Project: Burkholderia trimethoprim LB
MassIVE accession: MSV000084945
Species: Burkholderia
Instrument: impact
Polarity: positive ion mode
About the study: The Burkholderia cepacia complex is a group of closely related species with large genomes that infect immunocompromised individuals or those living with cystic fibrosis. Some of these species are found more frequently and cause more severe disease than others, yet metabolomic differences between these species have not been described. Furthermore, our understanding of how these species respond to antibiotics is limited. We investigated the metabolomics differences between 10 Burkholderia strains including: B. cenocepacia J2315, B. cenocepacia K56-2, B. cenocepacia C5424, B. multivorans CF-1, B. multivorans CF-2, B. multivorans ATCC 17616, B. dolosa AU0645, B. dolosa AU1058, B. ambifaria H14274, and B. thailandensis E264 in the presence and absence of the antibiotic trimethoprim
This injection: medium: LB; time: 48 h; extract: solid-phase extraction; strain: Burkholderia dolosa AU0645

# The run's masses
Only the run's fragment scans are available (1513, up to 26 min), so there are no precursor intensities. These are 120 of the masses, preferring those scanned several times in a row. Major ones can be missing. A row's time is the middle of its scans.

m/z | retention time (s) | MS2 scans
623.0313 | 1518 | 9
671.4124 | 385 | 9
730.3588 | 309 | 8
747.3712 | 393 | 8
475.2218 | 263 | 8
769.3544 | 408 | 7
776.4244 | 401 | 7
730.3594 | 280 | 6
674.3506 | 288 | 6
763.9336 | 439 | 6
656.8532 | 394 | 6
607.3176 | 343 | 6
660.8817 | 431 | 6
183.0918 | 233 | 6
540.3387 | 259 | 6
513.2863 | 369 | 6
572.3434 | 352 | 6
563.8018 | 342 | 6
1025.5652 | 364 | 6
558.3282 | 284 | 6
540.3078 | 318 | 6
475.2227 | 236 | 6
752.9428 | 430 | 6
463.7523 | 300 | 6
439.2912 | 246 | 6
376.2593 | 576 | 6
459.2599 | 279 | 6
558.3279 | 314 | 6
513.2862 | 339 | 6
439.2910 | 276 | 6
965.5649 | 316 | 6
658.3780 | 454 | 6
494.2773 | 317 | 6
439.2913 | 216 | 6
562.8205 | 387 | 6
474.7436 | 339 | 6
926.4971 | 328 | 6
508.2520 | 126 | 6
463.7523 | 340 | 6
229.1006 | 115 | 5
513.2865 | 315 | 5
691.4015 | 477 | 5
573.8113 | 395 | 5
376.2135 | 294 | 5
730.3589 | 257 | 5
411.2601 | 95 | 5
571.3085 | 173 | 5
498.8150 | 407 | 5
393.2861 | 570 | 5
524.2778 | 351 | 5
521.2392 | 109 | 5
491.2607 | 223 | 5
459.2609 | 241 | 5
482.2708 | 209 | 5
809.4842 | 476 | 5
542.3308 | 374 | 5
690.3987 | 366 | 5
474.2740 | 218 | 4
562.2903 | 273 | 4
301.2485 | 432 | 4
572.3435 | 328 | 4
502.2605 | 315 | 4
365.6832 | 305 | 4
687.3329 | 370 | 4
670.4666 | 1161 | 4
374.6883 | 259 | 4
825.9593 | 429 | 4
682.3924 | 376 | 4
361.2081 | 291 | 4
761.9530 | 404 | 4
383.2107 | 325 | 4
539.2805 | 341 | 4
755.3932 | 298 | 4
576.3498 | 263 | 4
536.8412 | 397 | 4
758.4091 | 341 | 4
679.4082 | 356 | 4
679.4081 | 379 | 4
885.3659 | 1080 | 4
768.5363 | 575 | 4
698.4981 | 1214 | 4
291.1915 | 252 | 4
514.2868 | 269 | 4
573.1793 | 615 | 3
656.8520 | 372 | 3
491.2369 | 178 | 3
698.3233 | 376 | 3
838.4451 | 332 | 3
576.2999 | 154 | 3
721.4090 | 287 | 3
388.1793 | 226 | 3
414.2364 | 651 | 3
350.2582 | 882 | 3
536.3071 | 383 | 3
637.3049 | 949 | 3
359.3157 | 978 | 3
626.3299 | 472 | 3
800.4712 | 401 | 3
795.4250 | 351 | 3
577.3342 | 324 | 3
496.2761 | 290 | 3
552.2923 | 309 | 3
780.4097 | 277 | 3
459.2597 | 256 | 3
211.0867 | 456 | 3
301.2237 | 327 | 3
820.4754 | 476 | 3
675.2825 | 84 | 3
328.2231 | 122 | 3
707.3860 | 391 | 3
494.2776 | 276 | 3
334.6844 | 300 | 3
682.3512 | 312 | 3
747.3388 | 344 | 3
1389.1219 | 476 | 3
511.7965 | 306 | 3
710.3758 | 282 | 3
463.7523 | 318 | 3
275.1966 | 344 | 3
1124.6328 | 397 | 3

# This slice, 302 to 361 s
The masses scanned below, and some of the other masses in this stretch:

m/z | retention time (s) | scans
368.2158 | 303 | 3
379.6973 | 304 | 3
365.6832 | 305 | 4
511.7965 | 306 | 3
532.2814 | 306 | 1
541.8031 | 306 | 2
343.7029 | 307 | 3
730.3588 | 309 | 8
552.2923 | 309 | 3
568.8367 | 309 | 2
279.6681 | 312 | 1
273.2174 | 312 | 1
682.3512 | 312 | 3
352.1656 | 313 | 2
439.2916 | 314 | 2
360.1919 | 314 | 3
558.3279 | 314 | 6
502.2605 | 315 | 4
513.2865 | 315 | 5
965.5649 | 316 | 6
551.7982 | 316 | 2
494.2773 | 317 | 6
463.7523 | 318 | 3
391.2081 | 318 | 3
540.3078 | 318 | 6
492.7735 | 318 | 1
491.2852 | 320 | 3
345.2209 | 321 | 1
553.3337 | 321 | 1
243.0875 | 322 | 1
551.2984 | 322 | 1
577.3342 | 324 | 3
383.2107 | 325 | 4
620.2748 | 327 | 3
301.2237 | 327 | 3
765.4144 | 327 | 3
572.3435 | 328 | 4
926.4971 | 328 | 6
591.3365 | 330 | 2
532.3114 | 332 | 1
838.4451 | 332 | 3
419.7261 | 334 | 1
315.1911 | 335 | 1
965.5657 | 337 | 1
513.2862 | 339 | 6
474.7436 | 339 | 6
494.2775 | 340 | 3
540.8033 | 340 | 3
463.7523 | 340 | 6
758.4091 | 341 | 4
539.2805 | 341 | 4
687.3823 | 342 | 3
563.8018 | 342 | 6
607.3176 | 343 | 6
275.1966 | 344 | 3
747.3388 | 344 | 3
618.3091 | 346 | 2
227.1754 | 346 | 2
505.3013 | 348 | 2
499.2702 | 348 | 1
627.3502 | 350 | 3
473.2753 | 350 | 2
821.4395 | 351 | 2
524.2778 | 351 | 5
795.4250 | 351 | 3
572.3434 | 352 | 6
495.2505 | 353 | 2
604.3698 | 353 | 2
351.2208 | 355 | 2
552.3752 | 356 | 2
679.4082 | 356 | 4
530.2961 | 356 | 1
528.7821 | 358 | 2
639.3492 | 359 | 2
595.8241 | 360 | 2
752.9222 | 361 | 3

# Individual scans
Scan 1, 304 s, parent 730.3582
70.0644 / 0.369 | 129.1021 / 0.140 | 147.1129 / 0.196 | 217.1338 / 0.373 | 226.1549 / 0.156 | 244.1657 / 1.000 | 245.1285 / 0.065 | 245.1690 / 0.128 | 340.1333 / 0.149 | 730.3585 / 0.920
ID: C35H52N7O8S+; most likely C35H51N7O8S as [M+H]+. No structure assigned. Likely class: Carboxylic acids and derivatives.
Peak formulas, by exact mass:
- m/z 70.0644 C4H8N+
- m/z 129.1021 C6H13N2O+
- m/z 147.1129 C6H15N2O2+
- m/z 217.1338 C13H17N2O+
- m/z 226.1549 C11H20N3O2+
- m/z 244.1657 C11H22N3O3+
- m/z 245.1285 C14H17N2O2+
- m/z 730.3585 precursor

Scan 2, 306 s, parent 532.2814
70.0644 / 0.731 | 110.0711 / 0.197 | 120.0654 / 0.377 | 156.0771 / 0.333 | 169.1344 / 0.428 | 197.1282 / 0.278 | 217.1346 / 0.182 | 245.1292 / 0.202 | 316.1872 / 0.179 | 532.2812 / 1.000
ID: Low-mass fragments fit 156.0771 C6H10N3O2+, 110.0711 C5H8N3+. Possible markers: 110.0711 (histidine immonium).

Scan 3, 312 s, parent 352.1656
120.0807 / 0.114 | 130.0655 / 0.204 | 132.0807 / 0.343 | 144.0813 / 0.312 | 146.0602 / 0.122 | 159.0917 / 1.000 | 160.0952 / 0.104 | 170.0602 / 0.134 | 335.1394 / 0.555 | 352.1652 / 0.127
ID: [M+H]+ of Trp-Phe (C20H21N3O3); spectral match. NC(Cc1c[nH]c2ccccc12)C(=O)NC(Cc1ccccc1)C(=O)O.
Peak formulas, by exact mass:
- m/z 130.0655 C9H8N+ indolylmethyl (quinolinium)
- m/z 132.0807 C9H10N+ (piece *Cc1c[nH]c2ccccc12)
- m/z 144.0813 C10H10N+
- m/z 146.0602 C9H8NO+
- m/z 159.0917 C10H11N2+ tryptophan immonium
- m/z 170.0602 C11H8NO+
- m/z 335.1394 C20H19N2O3+ (loss of NH3)
- m/z 352.1652 precursor

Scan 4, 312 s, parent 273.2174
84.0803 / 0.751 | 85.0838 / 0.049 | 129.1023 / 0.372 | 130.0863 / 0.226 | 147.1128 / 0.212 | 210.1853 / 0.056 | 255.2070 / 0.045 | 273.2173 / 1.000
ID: C14H28N2O3, seen as [M+H]+. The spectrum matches Lys-C8:0, CCCCCCCC(=O)NC(CCCCN)C(=O)O (MSI level 2). No standard was run, so an isomer is possible.
Peak formulas, by exact mass:
- m/z 84.0803 C5H10N+
- m/z 129.1023 C6H13N2O+
- m/z 130.0863 C6H12NO2+ (piece *C(CCCCN)C(=O)O)
- m/z 147.1128 C6H15N2O2+ (piece *NC(CCCCN)C(=O)O)
- m/z 210.1853 C13H24NO+ (loss of CH5NO2)
- m/z 255.2070 C14H27N2O2+ (loss of H2O)
- m/z 273.2173 precursor

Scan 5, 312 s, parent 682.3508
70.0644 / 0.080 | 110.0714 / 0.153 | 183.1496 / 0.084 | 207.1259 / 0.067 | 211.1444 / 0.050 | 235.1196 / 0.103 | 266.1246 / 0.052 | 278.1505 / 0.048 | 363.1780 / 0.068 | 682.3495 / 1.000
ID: Formula C38H44FN7O4 ([M+H]+), rings plus double bonds: 20. No structure assigned.
Peak formulas, by exact mass:
- m/z 70.0644 C4H8N+
- m/z 183.1496 C10H19N2O+
- m/z 207.1259 C7H16FN4O2+
- m/z 266.1246 C11H16N5O3+
- m/z 363.1780 C16H23N6O4+
- m/z 682.3495 precursor

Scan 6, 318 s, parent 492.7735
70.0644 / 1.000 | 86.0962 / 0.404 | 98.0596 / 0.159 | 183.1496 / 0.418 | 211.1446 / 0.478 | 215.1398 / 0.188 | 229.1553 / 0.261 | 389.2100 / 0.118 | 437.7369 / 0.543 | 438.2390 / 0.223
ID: Low-mass fragments fit 86.0962 C5H12N+. Possible markers: 86.0962 (leucine or isoleucine immonium).

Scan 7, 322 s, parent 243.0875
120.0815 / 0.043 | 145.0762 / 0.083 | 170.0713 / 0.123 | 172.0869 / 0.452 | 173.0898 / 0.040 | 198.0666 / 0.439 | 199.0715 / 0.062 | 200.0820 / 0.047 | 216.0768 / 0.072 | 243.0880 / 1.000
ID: Neutral formula C12H10N4O2 ([M+H]+); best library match lumichrome, SMILES Cc1cc2nc3nc(O)nc(O)c3nc2cc1C.
Peak formulas, by exact mass:
- m/z 145.0762 C9H9N2+ (loss of C3H2N2O2)
- m/z 170.0713 C10H8N3+ (loss of C2H3NO2)
- m/z 172.0869 C10H10N3+ (loss of C2HNO2)
- m/z 198.0666 C11H8N3O+ (loss of CH3NO)
- m/z 200.0820 C11H10N3O+ (loss of HNCO)
- m/z 216.0768 C11H10N3O2+ (loss of HCN)
- m/z 243.0880 precursor

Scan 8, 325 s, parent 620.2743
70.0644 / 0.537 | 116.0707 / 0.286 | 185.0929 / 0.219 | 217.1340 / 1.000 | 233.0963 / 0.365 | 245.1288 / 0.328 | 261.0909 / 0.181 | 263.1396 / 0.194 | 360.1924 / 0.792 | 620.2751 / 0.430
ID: C29H42N5O8S+; most likely C29H41N5O8S as [M+H]+. No structure assigned. Likely class: Polypeptides.
Peak formulas, by exact mass:
- m/z 70.0644 C4H8N+
- m/z 116.0707 C5H10NO2+
- m/z 185.0929 C8H13N2O3+
- m/z 217.1340 C13H17N2O+
- m/z 245.1288 C14H17N2O2+
- m/z 263.1396 C14H19N2O3+
- m/z 620.2751 precursor
Candidates for C29H41N5O8S [M+H]+, with the chance of each:
- CSCCC(NC(=O)C(N)CCC(=O)O)C(=O)N1CCCC1C(=O)NC(Cc1ccccc1)C(=O)N1CCCC1C(=O)O (in silico) (22%)
- something else (78%)

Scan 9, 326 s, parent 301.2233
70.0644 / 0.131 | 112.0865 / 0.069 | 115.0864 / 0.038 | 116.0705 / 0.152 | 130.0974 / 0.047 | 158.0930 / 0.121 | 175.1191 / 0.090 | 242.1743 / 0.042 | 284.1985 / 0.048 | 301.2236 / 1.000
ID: C14H28N4O3, [M+H]+, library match (level 2). SMILES CCCCCCCC(=O)NC(CCCN=C(N)N)C(=O)O.
Peak formulas, by exact mass:
- m/z 70.0644 C4H8N+
- m/z 112.0865 C5H10N3+
- m/z 115.0864 C5H11N2O+
- m/z 116.0705 C5H10NO2+
- m/z 130.0974 C5H12N3O+
- m/z 158.0930 C6H12N3O2+ (piece *C(CCCN=C(N)N)C(=O)O)
- m/z 175.1191 C6H15N4O2+ (piece *NC(CCCN=C(N)N)C(=O)O)
- m/z 242.1743 C13H24NO3+ (piece *CCCC(NC(=O)CCCCCCC)C(=O)O)
- m/z 301.2236 precursor

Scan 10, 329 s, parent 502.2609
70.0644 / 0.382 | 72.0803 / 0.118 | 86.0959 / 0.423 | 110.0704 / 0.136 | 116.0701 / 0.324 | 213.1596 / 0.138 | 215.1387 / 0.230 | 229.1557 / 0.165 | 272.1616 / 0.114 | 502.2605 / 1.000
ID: Low-mass fragments fit 116.0701 C5H10NO2+, 86.0959 C5H12N+, 72.0803 C4H10N+. Possible markers: 86.0959 (leucine or isoleucine immonium).

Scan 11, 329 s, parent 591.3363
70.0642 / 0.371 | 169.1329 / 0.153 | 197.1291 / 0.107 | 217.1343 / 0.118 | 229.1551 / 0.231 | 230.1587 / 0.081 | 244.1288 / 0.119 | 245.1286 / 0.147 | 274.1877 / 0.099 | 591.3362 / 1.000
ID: No annotation.

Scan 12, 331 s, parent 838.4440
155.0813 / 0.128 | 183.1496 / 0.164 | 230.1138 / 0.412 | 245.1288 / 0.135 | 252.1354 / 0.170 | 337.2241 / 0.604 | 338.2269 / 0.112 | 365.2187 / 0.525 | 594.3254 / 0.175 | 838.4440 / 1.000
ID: [M+H]+ of C41H59N9O10; a weak lead is CCC(C)C(NC(=O)C1CCCN1C(=O)CNC(=O)C1CCCN1C(=O)C(Cc1ccccc1)NC(=O)C1CCCN1)C(=O)N1CCCC1C(=O)NC(CC(N)=O)C(=O)O or something close to it.
Peak formulas, by exact mass:
- m/z 155.0813 C7H11N2O2+
- m/z 183.1496 C10H19N2O+
- m/z 230.1138 C9H16N3O4+
- m/z 245.1288 C14H17N2O2+
- m/z 252.1354 C14H20O4+•
- m/z 337.2241 C17H29N4O3+
- m/z 838.4440 precursor

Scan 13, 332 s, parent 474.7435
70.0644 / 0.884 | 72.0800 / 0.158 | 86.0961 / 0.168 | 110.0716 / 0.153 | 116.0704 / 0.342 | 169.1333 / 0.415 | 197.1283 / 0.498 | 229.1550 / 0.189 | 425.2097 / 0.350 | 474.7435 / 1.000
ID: Low-mass fragments fit 169.1333 C9H17N2O+, 116.0704 C5H10NO2+, 110.0716 C5H8N3+, 86.0961 C5H12N+. Possible markers: 110.0716 (histidine immonium), 86.0961 (leucine or isoleucine immonium).

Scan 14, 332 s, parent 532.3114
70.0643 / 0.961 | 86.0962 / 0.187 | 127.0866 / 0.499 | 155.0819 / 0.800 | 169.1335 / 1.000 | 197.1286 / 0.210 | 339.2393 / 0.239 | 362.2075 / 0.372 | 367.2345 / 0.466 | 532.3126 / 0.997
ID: C27H42N5O6+; most likely C27H41N5O6 as [M+H]+. No structure assigned. Likely class: Polypeptides.
Peak formulas, by exact mass:
- m/z 70.0643 C4H8N+
- m/z 86.0962 C5H12N+
- m/z 127.0866 C6H11N2O+
- m/z 155.0819 C7H11N2O2+
- m/z 169.1335 C9H17N2O+
- m/z 197.1286 C10H17N2O2+
- m/z 339.2393 C17H31N4O3+
- m/z 362.2075 C19H28N3O4+
- m/z 367.2345 C18H31N4O4+
- m/z 532.3126 precursor

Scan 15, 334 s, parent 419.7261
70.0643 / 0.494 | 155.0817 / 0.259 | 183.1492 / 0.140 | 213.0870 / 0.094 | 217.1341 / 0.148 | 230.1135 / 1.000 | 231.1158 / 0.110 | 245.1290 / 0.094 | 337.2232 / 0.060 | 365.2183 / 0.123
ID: Low-mass fragments fit 155.0817 C7H11N2O2+.

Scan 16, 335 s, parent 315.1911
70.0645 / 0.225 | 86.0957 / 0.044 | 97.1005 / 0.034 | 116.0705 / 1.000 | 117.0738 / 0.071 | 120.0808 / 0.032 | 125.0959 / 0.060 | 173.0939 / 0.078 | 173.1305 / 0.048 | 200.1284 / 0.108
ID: C15H27N2O5+; most likely C15H26N2O5 as [M+H]+. No structure assigned.
Peak formulas, by exact mass:
- m/z 70.0645 C4H8N+
- m/z 86.0957 C5H12N+
- m/z 116.0705 C5H10NO2+
- m/z 125.0959 C8H13O+
- m/z 200.1284 C10H18NO3+
Candidates for C15H26N2O5 [M+H]+, with the chance of each:
- CCCCCC(O)CC(=O)NCC(=O)N1CCCC1C(=O)O (in silico) (18%)
- something else (82%)

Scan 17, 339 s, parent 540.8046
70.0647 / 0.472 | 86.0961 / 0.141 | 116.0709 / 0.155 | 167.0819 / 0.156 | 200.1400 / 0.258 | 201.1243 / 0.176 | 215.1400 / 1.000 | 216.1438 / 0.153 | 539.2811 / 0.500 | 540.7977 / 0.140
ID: Low-mass fragments fit 167.0819 C8H11N2O2+, 116.0709 C5H10NO2+, 86.0961 C5H12N+, 70.0647 C4H8N+. Possible markers: 70.0647 (proline immonium).

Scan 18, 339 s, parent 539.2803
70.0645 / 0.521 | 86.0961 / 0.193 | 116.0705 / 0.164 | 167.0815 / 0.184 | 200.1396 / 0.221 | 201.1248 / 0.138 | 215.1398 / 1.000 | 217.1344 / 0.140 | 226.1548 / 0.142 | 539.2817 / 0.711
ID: Low-mass fragments fit 167.0815 C8H11N2O2+, 116.0705 C5H10NO2+, 86.0961 C5H12N+, 70.0645 C4H8N+. Possible markers: 86.0961 (leucine or isoleucine immonium), 70.0645 (proline immonium).

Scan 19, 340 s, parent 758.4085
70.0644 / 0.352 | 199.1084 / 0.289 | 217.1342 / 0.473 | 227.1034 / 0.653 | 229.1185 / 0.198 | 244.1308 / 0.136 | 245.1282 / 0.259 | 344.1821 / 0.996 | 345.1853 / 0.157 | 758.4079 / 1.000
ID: C37H56N7O10+; most likely C37H55N7O10 as [M+H]+. No structure assigned.
Peak formulas, by exact mass:
- m/z 70.0644 C4H8N+
- m/z 199.1084 C9H15N2O3+
- m/z 217.1342 C13H17N2O+
- m/z 229.1185 C10H17N2O4+
- m/z 244.1308 C11H14N7+
- m/z 245.1282 C14H17N2O2+
- m/z 758.4079 precursor

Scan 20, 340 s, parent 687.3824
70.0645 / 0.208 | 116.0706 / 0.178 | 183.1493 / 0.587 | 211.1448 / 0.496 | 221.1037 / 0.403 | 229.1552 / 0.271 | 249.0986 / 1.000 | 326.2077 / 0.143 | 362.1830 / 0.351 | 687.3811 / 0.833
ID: C33H51N8O8+; most likely C33H50N8O8 as [M+H]+. No structure assigned.
Peak formulas, by exact mass:
- m/z 70.0645 C4H8N+
- m/z 116.0706 C5H10NO2+
- m/z 183.1493 C10H19N2O+
- m/z 211.1448 C11H19N2O2+
- m/z 221.1037 C10H13N4O2+
- m/z 229.1552 C11H21N2O3+
- m/z 249.0986 C11H13N4O3+
- m/z 362.1830 C17H24N5O4+
- m/z 687.3811 precursor

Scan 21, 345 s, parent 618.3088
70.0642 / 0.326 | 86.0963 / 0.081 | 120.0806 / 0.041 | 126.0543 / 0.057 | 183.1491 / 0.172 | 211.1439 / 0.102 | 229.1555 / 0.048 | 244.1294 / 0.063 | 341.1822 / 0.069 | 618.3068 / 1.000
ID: Ion formula probably C25H44N7O11+. This spectrum alone may not be enough to confirm it.
Peak formulas, by exact mass:
- m/z 70.0642 C4H8N+
- m/z 86.0963 C5H12N+
- m/z 126.0543 C6H8NO2+
- m/z 183.1491 C10H19N2O+
- m/z 211.1439 C11H19N2O2+
- m/z 229.1555 C11H21N2O3+
- m/z 244.1294 C10H18N3O4+
- m/z 341.1822 C15H25N4O5+
- m/z 618.3068 precursor

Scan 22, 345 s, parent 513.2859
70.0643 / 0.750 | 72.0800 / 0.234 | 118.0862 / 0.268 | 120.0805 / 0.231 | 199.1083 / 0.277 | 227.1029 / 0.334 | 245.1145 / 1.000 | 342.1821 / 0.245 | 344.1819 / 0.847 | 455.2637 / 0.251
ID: Low-mass fragments fit 118.0862 C5H12NO2+.

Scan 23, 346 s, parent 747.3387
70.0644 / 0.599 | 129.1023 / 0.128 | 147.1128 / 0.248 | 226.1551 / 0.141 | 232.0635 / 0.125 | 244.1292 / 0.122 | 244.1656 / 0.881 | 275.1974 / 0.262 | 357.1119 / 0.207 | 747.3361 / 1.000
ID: Low-mass fragments fit 147.1128 C6H15N2O2+, 129.1023 C6H13N2O+.

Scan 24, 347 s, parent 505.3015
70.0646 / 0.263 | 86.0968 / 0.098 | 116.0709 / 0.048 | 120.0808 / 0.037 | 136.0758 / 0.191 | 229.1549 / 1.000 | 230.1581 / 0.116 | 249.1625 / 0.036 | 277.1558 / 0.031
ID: [M+H]+ of C26H40N4O6; a weak lead is CCC(C)C(NC(=O)C1CCCN1C(=O)C(NC(=O)C(N)Cc1ccc(O)cc1)C(C)CC)C(=O)O or something close to it.
Peak formulas, by exact mass:
- m/z 70.0646 C4H8N+
- m/z 86.0968 C5H12N+
- m/z 116.0709 C5H10NO2+
- m/z 136.0758 C8H10NO+
- m/z 229.1549 C11H21N2O3+

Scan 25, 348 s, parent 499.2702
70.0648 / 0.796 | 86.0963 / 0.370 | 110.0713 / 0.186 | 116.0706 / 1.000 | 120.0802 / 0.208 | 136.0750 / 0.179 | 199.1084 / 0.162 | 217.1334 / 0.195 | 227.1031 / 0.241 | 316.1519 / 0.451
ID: Low-mass fragments fit 116.0706 C5H10NO2+, 110.0713 C5H8N3+, 86.0963 C5H12N+, 70.0648 C4H8N+. Possible markers: 110.0713 (histidine immonium), 86.0963 (leucine or isoleucine immonium), 70.0648 (proline immonium).

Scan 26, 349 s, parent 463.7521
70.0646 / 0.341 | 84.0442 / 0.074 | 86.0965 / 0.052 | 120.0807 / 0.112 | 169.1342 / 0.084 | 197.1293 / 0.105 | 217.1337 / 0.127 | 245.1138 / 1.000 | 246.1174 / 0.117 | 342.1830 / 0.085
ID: Low-mass fragments fit 86.0965 C5H12N+, 84.0442 C4H6NO+, 70.0646 C4H8N+. Possible markers: 70.0646 (proline immonium).

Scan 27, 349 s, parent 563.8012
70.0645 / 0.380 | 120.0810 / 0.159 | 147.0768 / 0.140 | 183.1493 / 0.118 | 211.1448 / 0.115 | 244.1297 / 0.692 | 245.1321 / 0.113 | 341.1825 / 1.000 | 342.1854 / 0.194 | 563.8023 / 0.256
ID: Low-mass fragments fit 147.0768 C5H11N2O3+, 70.0645 C4H8N+. Possible markers: 70.0645 (proline immonium).

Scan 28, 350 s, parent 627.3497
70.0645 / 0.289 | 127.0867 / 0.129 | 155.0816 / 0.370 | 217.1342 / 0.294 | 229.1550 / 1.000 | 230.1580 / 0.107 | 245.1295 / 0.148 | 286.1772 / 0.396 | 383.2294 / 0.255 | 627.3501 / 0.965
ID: [M+H]+ of C32H46N6O7; a weak lead is Isoleucine, L-prolyl-phenylalanyl-prolylglycyl-prolyl-, CCC(C)C(NC(=O)C1CCCN1C(=O)CNC(=O)C1CCCN1C(=O)C(Cc1ccccc1)NC(=O)C1CCCN1)C(=O)O or something close to it.
Peak formulas, by exact mass:
- m/z 70.0645 C4H8N+
- m/z 127.0867 C6H11N2O+
- m/z 155.0816 C7H11N2O2+
- m/z 217.1342 C13H17N2O+
- m/z 229.1550 C11H21N2O3+
- m/z 383.2294 C18H31N4O5+
- m/z 627.3501 precursor

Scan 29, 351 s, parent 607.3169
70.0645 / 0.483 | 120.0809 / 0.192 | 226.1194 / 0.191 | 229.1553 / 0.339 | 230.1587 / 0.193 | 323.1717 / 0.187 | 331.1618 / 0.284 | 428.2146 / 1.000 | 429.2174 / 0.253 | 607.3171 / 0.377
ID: Low-mass fragments fit 70.0645 C4H8N+. Possible markers: 70.0645 (proline immonium).

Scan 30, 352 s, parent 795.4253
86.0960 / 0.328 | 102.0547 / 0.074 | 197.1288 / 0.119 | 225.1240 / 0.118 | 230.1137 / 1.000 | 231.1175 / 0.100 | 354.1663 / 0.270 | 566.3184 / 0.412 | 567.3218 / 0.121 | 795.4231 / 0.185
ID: Ion formula probably C36H59N8O12+.
Peak formulas, by exact mass:
- m/z 86.0960 C5H12N+
- m/z 102.0547 C4H8NO2+
- m/z 197.1288 C10H17N2O2+
- m/z 225.1240 C11H17N2O3+
- m/z 230.1137 C9H16N3O4+
- m/z 795.4231 precursor

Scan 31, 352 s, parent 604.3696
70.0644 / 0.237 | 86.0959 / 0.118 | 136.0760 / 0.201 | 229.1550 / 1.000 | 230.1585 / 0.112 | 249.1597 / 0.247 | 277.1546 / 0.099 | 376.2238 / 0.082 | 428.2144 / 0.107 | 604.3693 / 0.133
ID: [M+H]+ of C31H49N5O7; a weak lead is CCC(C)C(NC(=O)C(N)Cc1ccc(O)cc1)C(=O)NC(C(=O)N1CCCC1C(=O)NC(CC(C)C)C(=O)O)C(C)C or something close to it. Likely class: Polypeptides.
Peak formulas, by exact mass:
- m/z 70.0644 C4H8N+
- m/z 86.0959 C5H12N+
- m/z 136.0760 C8H10NO+
- m/z 229.1550 C11H21N2O3+
- m/z 249.1597 C14H21N2O2+
- m/z 277.1546 C15H21N2O3+
- m/z 376.2238 C20H30N3O4+
- m/z 428.2144 C18H30N5O7+
- m/z 604.3693 precursor
Candidates for C31H49N5O7 [M+H]+, with the chance of each:
- CCC(C)C(NC(=O)C(N)Cc1ccc(O)cc1)C(=O)NC(C(=O)N1CCCC1C(=O)NC(CC(C)C)C(=O)O)C(C)C (10%)
- something else (90%)

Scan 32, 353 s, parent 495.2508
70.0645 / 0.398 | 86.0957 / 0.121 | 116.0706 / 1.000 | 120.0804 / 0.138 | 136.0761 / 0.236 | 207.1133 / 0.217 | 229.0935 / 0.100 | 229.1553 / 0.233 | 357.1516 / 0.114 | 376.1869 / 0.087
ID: Low-mass fragments fit 136.0761 C8H10NO+, 116.0706 C5H10NO2+, 70.0645 C4H8N+. Possible markers: 136.0761 (tyrosine immonium), 70.0645 (proline immonium).

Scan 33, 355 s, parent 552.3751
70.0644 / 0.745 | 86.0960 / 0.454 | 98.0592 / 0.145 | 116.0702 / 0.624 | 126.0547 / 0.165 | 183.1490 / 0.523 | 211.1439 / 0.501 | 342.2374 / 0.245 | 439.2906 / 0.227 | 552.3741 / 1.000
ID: C28H50N5O6+; most likely C28H49N5O6 as [M+H]+. No structure assigned. This scan alone may not settle the call.
Peak formulas, by exact mass:
- m/z 70.0644 C4H8N+
- m/z 86.0960 C5H12N+
- m/z 98.0592 C5H8NO+
- m/z 116.0702 C5H10NO2+
- m/z 126.0547 C6H8NO2+
- m/z 183.1490 C10H19N2O+
- m/z 211.1439 C11H19N2O2+
- m/z 342.2374 C17H32N3O4+
- m/z 439.2906 C22H39N4O5+
- m/z 552.3741 precursor
Candidates for C28H49N5O6 [M+H]+, with the chance of each:
- CC(C)CC(N)C(=O)N1CCCC1C(=O)N1CCCC1C(=O)NC(CC(C)C)C(=O)NC(CC(C)C)C(=O)O (11%)
- CCC(C)C(N)C(=O)N1CCCC1C(=O)NC(C(=O)N1CCCC1C(=O)NC(C(=O)O)C(C)CC)C(C)CC (in silico) (8%)
- something else (81%)

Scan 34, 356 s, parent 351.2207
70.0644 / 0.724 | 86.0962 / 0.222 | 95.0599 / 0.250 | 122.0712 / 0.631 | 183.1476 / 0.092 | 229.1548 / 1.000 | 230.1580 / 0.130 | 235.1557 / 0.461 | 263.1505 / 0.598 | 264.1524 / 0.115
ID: Low-mass fragments fit 122.0712 C6H8N3+, 95.0599 C5H7N2+, 86.0962 C5H12N+. Possible markers: 86.0962 (leucine or isoleucine immonium).

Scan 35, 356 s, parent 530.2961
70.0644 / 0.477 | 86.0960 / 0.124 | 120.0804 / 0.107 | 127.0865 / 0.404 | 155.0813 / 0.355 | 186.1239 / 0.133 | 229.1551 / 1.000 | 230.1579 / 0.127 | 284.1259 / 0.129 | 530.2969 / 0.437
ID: [M+H]+ of C27H39N5O6; a weak lead is CCC(C)C(NC(=O)C1CCCN1C(=O)C(Cc1ccccc1)NC(=O)C1CCCN1C(=O)CN)C(=O)O or something close to it.
Peak formulas, by exact mass:
- m/z 70.0644 C4H8N+
- m/z 86.0960 C5H12N+
- m/z 127.0865 C6H11N2O+
- m/z 155.0813 C7H11N2O2+
- m/z 186.1239 C8H16N3O2+
- m/z 229.1551 C11H21N2O3+
- m/z 530.2969 precursor
Candidates for C27H39N5O6 [M+H]+, with the chance of each:
- CCC(C)C(NC(=O)C1CCCN1C(=O)C(Cc1ccccc1)NC(=O)C1CCCN1C(=O)CN)C(=O)O (41%)
- CC(C)CC(NC(=O)C1CCCN1C(=O)C(Cc1ccccc1)NC(=O)C1CCCN1C(=O)CN)C(=O)O (18%)
- something else (41%)

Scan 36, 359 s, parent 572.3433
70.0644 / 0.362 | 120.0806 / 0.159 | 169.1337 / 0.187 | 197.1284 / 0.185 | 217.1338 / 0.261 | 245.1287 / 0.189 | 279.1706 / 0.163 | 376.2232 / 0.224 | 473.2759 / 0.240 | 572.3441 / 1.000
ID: [M+H]+ of C30H45N5O6; a weak lead is CC(C)CC(NC(=O)C(Cc1ccccc1)NC(=O)C1CCCN1C(=O)C1CCCN1C(=O)C(N)C(C)C)C(=O)O or something close to it. Likely class: Polypeptides.
Peak formulas, by exact mass:
- m/z 70.0644 C4H8N+
- m/z 169.1337 C9H17N2O+
- m/z 197.1284 C10H17N2O2+
- m/z 217.1338 C13H17N2O+
- m/z 245.1287 C14H17N2O2+
- m/z 279.1706 C15H23N2O3+
- m/z 376.2232 C20H30N3O4+
- m/z 473.2759 C25H37N4O5+ (loss of C5H9NO)
- m/z 572.3441 precursor

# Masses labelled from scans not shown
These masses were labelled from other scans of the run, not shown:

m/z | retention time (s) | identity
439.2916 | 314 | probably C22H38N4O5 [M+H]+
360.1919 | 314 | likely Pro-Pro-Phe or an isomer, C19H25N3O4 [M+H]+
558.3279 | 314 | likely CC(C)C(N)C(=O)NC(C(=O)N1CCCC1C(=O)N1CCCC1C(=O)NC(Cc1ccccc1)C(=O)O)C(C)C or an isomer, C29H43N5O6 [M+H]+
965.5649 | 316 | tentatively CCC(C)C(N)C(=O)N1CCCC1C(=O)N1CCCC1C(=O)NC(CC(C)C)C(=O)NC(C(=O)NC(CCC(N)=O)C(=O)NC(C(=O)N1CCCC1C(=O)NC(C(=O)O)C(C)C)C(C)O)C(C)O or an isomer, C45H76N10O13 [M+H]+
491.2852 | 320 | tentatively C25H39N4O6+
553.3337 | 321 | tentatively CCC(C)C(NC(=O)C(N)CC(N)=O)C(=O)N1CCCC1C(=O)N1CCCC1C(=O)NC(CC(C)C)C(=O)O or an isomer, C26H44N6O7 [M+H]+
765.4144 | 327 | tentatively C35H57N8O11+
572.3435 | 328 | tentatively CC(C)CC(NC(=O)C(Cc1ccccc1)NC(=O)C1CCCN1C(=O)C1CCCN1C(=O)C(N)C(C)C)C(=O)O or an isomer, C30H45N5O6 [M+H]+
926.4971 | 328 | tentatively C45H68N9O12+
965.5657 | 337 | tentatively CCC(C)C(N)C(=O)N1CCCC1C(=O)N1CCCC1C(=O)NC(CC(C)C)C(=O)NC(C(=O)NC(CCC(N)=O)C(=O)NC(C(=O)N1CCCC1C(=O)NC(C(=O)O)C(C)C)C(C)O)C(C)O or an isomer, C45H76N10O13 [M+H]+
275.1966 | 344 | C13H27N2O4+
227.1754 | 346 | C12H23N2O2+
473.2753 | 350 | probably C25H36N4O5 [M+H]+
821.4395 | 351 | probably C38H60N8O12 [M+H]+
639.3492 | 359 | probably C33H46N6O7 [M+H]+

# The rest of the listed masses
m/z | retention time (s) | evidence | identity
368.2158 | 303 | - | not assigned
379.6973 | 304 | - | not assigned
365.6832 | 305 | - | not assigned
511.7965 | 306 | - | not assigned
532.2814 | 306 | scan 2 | not assigned
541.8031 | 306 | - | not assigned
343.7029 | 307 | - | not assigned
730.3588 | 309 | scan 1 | probably C35H51N7O8S [M+H]+
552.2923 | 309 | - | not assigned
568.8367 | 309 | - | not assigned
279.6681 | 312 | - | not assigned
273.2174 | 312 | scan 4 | putatively Lys-C8:0, C14H28N2O3 [M+H]+
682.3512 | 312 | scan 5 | probably C38H44FN7O4 [M+H]+
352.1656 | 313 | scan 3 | putatively Trp-Phe, C20H21N3O3 [M+H]+
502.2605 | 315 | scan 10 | not assigned
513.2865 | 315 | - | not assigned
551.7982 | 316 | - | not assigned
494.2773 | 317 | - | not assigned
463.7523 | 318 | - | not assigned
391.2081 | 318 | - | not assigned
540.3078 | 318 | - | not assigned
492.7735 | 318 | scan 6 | not assigned
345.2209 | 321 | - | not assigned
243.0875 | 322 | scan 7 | putatively lumichrome, C12H10N4O2 [M+H]+
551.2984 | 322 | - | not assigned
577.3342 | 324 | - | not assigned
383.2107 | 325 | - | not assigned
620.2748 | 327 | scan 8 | probably C29H41N5O8S [M+H]+
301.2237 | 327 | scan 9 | putatively CCCCCCCC(=O)NC(CCCN=C(N)N)C(=O)O, C14H28N4O3 [M+H]+
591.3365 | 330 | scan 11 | not assigned
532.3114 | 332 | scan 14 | probably C27H41N5O6 [M+H]+
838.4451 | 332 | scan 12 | tentatively CCC(C)C(NC(=O)C1CCCN1C(=O)CNC(=O)C1CCCN1C(=O)C(Cc1ccccc1)NC(=O)C1CCCN1)C(=O)N1CCCC1C(=O)NC(CC(N)=O)C(=O)O or an isomer, C41H59N9O10 [M+H]+
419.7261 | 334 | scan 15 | not assigned
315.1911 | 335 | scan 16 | probably C15H26N2O5 [M+H]+
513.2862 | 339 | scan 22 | not assigned
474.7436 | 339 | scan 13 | not assigned
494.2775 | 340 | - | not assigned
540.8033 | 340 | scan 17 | not assigned
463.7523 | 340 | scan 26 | not assigned
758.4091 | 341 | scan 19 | probably C37H55N7O10 [M+H]+
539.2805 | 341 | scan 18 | not assigned
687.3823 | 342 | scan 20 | probably C33H50N8O8 [M+H]+
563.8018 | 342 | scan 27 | not assigned
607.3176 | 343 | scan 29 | not assigned
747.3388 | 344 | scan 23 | not assigned
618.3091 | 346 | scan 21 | tentatively C25H44N7O11+
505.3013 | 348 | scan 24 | tentatively CCC(C)C(NC(=O)C1CCCN1C(=O)C(NC(=O)C(N)Cc1ccc(O)cc1)C(C)CC)C(=O)O or an isomer, C26H40N4O6 [M+H]+
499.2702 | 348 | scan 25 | not assigned
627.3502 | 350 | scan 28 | tentatively Isoleucine, L-prolyl-phenylalanyl-prolylglycyl-prolyl- or an isomer, C32H46N6O7 [M+H]+
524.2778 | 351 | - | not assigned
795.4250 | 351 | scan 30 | tentatively C36H59N8O12+
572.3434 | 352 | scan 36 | tentatively CC(C)CC(NC(=O)C(Cc1ccccc1)NC(=O)C1CCCN1C(=O)C1CCCN1C(=O)C(N)C(C)C)C(=O)O or an isomer, C30H45N5O6 [M+H]+
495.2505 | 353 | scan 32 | not assigned
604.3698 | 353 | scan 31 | tentatively CCC(C)C(NC(=O)C(N)Cc1ccc(O)cc1)C(=O)NC(C(=O)N1CCCC1C(=O)NC(CC(C)C)C(=O)O)C(C)C or an isomer, C31H49N5O7 [M+H]+
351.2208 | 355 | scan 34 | not assigned
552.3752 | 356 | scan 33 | probably C28H49N5O6 [M+H]+
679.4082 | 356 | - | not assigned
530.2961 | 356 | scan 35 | tentatively CCC(C)C(NC(=O)C1CCCN1C(=O)C(Cc1ccccc1)NC(=O)C1CCCN1C(=O)CN)C(=O)O or an isomer, C27H39N5O6 [M+H]+
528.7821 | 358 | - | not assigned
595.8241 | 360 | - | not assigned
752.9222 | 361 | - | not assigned